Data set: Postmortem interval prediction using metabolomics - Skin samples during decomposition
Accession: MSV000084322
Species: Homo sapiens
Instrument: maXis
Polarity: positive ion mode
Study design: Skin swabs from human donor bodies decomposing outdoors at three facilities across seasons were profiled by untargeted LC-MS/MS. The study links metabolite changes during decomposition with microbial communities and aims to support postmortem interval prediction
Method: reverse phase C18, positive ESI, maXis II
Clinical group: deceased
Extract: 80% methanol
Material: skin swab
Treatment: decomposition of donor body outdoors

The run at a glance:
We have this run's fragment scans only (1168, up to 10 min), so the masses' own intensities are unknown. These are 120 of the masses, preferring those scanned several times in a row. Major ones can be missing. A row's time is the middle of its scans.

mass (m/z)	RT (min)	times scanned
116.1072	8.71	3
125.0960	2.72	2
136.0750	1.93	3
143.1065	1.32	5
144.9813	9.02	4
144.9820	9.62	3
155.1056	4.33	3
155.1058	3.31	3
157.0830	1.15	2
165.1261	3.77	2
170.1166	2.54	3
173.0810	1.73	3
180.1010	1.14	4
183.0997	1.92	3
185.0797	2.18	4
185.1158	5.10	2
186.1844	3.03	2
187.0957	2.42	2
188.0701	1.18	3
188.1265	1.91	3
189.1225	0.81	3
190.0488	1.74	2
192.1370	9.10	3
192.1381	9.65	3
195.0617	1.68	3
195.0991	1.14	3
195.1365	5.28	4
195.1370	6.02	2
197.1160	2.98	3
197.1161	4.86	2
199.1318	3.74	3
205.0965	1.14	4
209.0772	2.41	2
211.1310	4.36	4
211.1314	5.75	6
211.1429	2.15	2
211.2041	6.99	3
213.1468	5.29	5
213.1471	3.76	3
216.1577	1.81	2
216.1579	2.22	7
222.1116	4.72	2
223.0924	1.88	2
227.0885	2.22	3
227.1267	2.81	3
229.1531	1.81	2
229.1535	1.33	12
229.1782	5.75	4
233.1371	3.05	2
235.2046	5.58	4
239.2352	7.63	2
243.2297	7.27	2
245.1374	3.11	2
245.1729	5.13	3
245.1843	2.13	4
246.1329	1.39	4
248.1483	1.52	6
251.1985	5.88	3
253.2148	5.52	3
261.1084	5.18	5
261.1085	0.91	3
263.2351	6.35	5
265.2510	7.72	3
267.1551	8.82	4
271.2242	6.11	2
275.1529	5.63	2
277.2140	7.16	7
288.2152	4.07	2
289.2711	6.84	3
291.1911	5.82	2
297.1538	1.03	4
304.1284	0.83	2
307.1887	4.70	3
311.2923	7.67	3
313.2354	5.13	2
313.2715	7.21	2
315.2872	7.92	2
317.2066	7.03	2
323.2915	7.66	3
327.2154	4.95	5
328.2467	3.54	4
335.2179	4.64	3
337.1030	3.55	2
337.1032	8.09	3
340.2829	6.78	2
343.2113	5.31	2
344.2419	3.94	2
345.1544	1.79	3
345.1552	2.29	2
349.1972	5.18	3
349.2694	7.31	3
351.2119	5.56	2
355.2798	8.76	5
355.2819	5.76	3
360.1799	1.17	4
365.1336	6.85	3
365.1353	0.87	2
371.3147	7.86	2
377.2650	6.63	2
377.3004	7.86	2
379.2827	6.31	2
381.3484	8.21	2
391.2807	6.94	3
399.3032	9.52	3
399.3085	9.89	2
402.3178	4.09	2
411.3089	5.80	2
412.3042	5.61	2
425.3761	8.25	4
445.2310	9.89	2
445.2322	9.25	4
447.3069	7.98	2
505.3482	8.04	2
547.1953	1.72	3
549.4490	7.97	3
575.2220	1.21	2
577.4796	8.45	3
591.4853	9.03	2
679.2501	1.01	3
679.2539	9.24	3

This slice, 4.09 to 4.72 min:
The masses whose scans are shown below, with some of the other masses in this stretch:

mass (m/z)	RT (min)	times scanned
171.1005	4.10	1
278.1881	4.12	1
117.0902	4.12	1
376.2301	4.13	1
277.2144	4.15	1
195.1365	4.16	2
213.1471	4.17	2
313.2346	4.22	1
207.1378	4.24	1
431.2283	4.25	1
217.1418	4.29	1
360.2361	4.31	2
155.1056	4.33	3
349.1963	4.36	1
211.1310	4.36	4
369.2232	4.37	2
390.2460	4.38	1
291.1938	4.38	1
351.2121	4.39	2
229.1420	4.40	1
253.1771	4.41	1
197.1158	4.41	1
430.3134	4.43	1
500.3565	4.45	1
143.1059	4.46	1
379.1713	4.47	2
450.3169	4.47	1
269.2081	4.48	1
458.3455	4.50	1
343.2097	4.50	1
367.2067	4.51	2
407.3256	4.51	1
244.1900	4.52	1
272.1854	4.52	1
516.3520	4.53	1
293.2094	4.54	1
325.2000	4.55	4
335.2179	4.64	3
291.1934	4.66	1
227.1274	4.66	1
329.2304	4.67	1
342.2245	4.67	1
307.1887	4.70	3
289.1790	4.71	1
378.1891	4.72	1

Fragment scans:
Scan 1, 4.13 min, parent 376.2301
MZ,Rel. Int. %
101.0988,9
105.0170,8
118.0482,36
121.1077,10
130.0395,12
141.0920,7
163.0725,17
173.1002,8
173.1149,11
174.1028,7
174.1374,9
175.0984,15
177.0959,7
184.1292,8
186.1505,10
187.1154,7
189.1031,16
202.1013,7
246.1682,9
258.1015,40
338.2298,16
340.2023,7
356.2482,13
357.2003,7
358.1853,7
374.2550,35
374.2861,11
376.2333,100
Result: Fragments with one fitting formula: 118.0482 C4H8NO3+, 105.0170 C3H5O4+. No confident formula. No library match.

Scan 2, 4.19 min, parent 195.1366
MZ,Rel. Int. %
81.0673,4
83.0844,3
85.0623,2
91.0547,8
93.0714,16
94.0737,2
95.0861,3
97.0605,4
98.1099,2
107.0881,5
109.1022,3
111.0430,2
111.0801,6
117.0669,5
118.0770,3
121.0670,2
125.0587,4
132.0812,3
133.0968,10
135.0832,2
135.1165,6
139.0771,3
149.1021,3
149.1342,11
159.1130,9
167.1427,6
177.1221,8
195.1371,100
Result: Composition C12H19O2+; not identified further.
Peaks: 195.1371 precursor | 167.1427 C11H19O+ | 149.1342 C11H17+ | 139.0771 C8H11O2+ | 135.1165 C10H15+ | 125.0587 C7H9O2+ | 111.0801 C7H11O+ | 111.0430 C6H7O2+ | 109.1022 C8H13+ | 95.0861 C7H11+ | 93.0714 C7H9+ | 91.0547 C7H7+ | 83.0844 C6H11+

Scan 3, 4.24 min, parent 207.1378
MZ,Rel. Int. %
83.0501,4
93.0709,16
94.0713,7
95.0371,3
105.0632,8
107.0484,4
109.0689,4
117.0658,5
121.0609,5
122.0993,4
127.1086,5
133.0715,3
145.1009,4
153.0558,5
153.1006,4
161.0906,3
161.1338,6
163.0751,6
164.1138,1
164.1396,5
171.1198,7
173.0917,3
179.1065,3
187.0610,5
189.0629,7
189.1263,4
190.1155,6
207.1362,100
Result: Tentative composition C13H19O2+.

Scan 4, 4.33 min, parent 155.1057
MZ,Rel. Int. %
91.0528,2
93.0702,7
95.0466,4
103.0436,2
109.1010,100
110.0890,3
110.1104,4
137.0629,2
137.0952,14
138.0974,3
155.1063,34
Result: Likely formula C9H14O2 ([M+H]+, ion C9H15O2+).
Structure candidates for C9H14O2 [M+H]+, most likely first: 2-nonen-4-olide, CCCCCC1C=CC(=O)O1, p=43% | 2-butan-2-yl-2,3-dihydropyran-6-one, CCC(C)C1CC=CC(=O)O1, p=5% | 2-butyl-3-methyl-2H-furan-5-one, CCCCC1OC(=O)C=C1C, p=3% | not listed, p=49%
Peaks: 155.1063 precursor | 137.0952 C9H13O+ | 109.1010 C8H13+ | 93.0702 C7H9+

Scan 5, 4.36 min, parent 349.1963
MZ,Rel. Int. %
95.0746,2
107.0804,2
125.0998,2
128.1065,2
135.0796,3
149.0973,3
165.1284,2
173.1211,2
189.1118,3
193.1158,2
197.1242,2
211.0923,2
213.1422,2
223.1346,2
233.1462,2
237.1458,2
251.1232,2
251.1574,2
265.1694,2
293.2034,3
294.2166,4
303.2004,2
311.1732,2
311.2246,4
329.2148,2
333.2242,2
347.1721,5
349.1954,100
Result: Tentative composition C18H30NaO5+. This ion alone may not settle the call.

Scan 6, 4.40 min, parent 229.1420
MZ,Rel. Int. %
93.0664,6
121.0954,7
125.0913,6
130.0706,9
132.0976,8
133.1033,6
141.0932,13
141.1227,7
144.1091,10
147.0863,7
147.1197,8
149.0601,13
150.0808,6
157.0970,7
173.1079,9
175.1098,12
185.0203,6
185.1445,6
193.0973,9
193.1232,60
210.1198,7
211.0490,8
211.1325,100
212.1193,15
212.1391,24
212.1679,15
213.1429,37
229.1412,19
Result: Tentative composition C12H21O4+.
Peaks: 229.1412 precursor | 211.1325 C12H19O3+ | 193.1232 C12H17O2+ | 149.0601 C9H9O2+

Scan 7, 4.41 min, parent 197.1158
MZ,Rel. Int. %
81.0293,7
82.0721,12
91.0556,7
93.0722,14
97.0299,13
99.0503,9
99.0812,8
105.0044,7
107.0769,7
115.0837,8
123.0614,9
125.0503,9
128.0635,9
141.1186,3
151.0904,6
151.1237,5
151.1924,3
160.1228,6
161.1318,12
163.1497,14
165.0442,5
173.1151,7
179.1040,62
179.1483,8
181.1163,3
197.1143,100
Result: Fragments with one fitting formula: 151.1237 C9H15N2+. No confident formula. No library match.

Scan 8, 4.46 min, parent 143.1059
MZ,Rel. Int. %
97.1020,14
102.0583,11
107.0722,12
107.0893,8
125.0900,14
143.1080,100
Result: Likely formula C8H14O2 ([M+H]+, ion C8H15O2+).

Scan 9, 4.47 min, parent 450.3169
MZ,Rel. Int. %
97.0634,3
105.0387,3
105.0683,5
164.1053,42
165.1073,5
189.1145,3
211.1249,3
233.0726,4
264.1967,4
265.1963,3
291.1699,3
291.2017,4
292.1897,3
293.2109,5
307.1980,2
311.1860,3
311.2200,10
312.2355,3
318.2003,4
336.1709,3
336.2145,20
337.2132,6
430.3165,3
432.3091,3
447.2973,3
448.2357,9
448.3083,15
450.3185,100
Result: Formula candidates: C26H44NO5+ 0.52. Assuming C26H44NO5+: peaks explained: 432.3091 C26H42NO4+, 337.2132 C23H29O2+, 336.2145 C19H30NO4+, 311.2200 C18H31O4+, 311.1860 C17H27O5+, 293.2109 C18H29O3+, 292.1897 C17H26NO3+, 264.1967 C16H26NO2+, 164.1053 C10H14NO+, 105.0683 C8H9+, 97.0634 C6H9O+. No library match.

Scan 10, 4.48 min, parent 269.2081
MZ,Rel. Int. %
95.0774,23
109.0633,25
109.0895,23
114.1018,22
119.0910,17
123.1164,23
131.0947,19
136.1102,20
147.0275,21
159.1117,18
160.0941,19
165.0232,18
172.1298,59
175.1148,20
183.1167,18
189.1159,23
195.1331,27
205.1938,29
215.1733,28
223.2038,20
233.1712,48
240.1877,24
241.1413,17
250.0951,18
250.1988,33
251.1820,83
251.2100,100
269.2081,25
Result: Tentative composition C16H29O3+. A better scan would help confirm this. Some main peaks are unassigned, so the spectrum may be mixed.

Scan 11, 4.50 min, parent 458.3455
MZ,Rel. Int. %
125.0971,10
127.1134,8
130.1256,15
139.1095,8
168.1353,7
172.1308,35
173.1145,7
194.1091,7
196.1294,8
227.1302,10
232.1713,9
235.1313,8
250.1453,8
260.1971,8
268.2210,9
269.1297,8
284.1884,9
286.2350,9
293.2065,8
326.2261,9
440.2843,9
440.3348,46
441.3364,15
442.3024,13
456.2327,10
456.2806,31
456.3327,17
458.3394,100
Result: Losses from the precursor: H2O to 440.3348. Fragments with one fitting formula: 127.1134 C8H15O+. No confident formula. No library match.

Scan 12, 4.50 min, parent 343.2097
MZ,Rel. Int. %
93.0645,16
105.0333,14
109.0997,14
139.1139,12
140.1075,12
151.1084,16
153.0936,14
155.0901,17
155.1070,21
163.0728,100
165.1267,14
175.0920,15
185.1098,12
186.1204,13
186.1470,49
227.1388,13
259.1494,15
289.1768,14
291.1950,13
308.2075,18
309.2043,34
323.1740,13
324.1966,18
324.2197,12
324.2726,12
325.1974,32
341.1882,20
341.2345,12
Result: Tentative composition C18H31O6+. A better scan would help confirm this. Some main peaks are unassigned, so the spectrum may be mixed.

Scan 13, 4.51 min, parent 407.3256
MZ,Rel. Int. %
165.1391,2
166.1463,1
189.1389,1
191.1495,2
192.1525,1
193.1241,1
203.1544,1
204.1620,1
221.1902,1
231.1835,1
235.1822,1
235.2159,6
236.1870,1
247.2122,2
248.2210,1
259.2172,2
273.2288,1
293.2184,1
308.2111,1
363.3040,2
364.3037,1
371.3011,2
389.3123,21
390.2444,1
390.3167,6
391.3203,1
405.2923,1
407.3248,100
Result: Tentative composition C24H43N2O3+.
Peaks: 407.3248 precursor | 389.3123 C24H41N2O2+ | 363.3040 C22H39N2O2+ | 259.2172 C17H27N2+ | 235.2159 C15H27N2+ | 235.1822 C14H23N2O+ | 189.1389 C12H17N2+ | 165.1391 C10H17N2+

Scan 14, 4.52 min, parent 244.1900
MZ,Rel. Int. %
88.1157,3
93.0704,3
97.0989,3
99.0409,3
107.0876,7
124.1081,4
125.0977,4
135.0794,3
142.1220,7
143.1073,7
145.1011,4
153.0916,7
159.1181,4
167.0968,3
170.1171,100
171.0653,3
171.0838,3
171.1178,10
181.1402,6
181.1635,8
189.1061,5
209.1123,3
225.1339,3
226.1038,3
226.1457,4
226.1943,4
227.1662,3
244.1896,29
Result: Likely formula C13H25NO3 ([M+H]+, ion C13H26NO3+).
Peaks: 244.1896 precursor | 170.1171 C9H16NO2+ | 143.1073 C8H15O2+ | 142.1220 C8H16NO+ | 125.0977 C8H13O+

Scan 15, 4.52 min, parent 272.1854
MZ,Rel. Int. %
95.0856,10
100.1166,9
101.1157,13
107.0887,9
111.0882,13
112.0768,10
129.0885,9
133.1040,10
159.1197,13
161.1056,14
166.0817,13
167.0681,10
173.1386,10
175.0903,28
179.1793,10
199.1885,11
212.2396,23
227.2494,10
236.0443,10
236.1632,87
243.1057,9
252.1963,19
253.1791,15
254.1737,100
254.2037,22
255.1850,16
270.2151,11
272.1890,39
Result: Likely formula C14H25NO4 ([M+H]+, ion C14H26NO4+).
Peaks: 272.1890 precursor | 254.1737 C14H24NO3+ | 236.1632 C14H22NO2+ | 179.1793 C13H23+ | 112.0768 C6H10NO+ | 95.0856 C7H11+

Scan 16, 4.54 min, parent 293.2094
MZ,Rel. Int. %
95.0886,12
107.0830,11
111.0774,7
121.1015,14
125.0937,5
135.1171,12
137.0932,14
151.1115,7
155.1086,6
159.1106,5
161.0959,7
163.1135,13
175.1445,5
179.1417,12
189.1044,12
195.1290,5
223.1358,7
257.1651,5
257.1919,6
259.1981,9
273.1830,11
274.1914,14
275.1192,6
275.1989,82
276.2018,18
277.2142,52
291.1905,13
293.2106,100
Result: Tentative composition C18H29O3+.

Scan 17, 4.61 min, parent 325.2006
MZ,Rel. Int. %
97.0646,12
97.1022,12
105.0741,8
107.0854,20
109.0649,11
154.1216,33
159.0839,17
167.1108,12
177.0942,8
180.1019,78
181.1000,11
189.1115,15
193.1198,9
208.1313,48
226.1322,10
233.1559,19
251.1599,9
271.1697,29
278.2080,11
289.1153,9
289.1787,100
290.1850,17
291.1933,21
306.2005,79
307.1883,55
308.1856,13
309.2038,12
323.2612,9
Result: Composition C18H29O5+; not identified further.
Peaks: 307.1883 C18H27O4+ | 289.1787 C18H25O3+ | 271.1697 C18H23O2+ | 233.1559 C15H21O2+ | 189.1115 C9H17O4+ | 109.0649 C7H9O+ | 107.0854 C8H11+ | 97.1022 C7H13+ | 97.0646 C6H9O+

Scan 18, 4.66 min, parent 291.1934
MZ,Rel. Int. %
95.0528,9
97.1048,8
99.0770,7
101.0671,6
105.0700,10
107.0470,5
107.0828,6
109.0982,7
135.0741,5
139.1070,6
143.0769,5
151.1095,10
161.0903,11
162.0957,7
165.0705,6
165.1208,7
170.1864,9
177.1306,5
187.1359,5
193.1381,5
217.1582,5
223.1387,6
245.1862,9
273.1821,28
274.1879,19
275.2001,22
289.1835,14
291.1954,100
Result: Composition C18H27O3+; not identified further. A better scan would help confirm this.

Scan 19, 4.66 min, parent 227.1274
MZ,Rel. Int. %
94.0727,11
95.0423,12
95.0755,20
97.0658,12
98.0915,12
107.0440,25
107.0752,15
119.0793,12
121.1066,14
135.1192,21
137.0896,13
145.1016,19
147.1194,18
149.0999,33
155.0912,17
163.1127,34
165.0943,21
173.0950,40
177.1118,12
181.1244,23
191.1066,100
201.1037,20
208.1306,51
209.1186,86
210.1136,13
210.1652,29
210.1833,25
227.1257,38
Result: Composition C12H19O4+; not identified further.

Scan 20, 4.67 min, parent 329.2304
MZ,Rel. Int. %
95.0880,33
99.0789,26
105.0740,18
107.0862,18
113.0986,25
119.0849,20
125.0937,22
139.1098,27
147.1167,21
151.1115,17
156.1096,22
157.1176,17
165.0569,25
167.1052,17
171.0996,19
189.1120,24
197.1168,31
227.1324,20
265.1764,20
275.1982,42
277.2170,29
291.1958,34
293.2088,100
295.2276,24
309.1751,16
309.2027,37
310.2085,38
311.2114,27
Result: Tentative composition C18H33O5+. This ion alone may not settle the call.

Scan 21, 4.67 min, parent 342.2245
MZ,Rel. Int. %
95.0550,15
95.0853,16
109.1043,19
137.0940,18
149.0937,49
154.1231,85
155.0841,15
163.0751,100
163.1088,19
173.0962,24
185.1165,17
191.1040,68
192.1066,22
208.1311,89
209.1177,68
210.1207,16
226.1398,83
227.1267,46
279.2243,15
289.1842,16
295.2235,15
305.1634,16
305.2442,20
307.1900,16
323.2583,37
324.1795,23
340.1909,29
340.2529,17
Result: Tentative composition C18H32NO5+. A better scan would help confirm this.

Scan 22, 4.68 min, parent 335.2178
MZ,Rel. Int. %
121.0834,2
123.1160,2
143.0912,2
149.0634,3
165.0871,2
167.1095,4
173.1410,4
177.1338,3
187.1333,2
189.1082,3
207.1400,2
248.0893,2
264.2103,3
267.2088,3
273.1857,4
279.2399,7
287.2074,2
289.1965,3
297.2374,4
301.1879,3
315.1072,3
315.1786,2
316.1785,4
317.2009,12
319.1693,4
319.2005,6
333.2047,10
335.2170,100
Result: Tentative composition C18H32NaO4+. This ion alone may not settle the call.

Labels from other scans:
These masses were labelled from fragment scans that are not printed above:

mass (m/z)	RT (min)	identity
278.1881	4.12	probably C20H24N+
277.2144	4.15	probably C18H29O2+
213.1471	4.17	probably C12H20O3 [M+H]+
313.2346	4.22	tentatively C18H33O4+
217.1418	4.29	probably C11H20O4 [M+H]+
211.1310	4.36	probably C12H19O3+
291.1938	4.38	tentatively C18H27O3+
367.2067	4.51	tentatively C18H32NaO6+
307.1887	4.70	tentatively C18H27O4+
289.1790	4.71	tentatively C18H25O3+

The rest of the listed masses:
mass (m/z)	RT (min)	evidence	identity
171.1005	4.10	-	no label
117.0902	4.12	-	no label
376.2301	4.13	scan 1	no label
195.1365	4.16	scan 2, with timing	probably [M+H-H2O]+ of the molecule that gives 213.1471 (C12H20O3)
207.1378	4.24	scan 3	tentatively C13H19O2+
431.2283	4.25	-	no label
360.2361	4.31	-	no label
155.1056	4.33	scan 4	probably C9H14O2 [M+H]+
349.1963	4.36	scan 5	tentatively C18H30NaO5+
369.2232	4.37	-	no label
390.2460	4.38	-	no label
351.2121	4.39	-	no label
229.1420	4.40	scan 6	tentatively C12H21O4+
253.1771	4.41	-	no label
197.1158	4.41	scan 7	no label
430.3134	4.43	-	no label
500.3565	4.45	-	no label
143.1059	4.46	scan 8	probably C8H14O2 [M+H]+
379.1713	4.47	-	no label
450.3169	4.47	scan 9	no label
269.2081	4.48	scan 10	tentatively C16H29O3+ (the spectrum may be mixed)
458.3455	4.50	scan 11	no label
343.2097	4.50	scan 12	tentatively C18H31O6+ (the spectrum may be mixed)
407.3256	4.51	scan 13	tentatively C24H43N2O3+
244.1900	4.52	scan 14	probably C13H25NO3 [M+H]+
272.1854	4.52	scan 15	probably C14H25NO4 [M+H]+
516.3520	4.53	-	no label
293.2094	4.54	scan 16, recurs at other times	tentatively C18H29O3+ (perhaps background, or a peak's tail)
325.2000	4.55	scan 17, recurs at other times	C18H29O5+ (perhaps background, or a peak's tail)
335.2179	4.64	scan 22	tentatively C18H32NaO4+
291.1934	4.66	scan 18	probably C18H27O3+
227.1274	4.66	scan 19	probably C12H19O4+
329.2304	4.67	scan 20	tentatively C18H33O5+
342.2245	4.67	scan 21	tentatively C18H32NO5+
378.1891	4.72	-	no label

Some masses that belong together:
- At 4.17 min, 2 masses probably come from one molecule, C12H20O3: 213.1471 [M+H]+ and 195.1365 [M+H-H2O]+.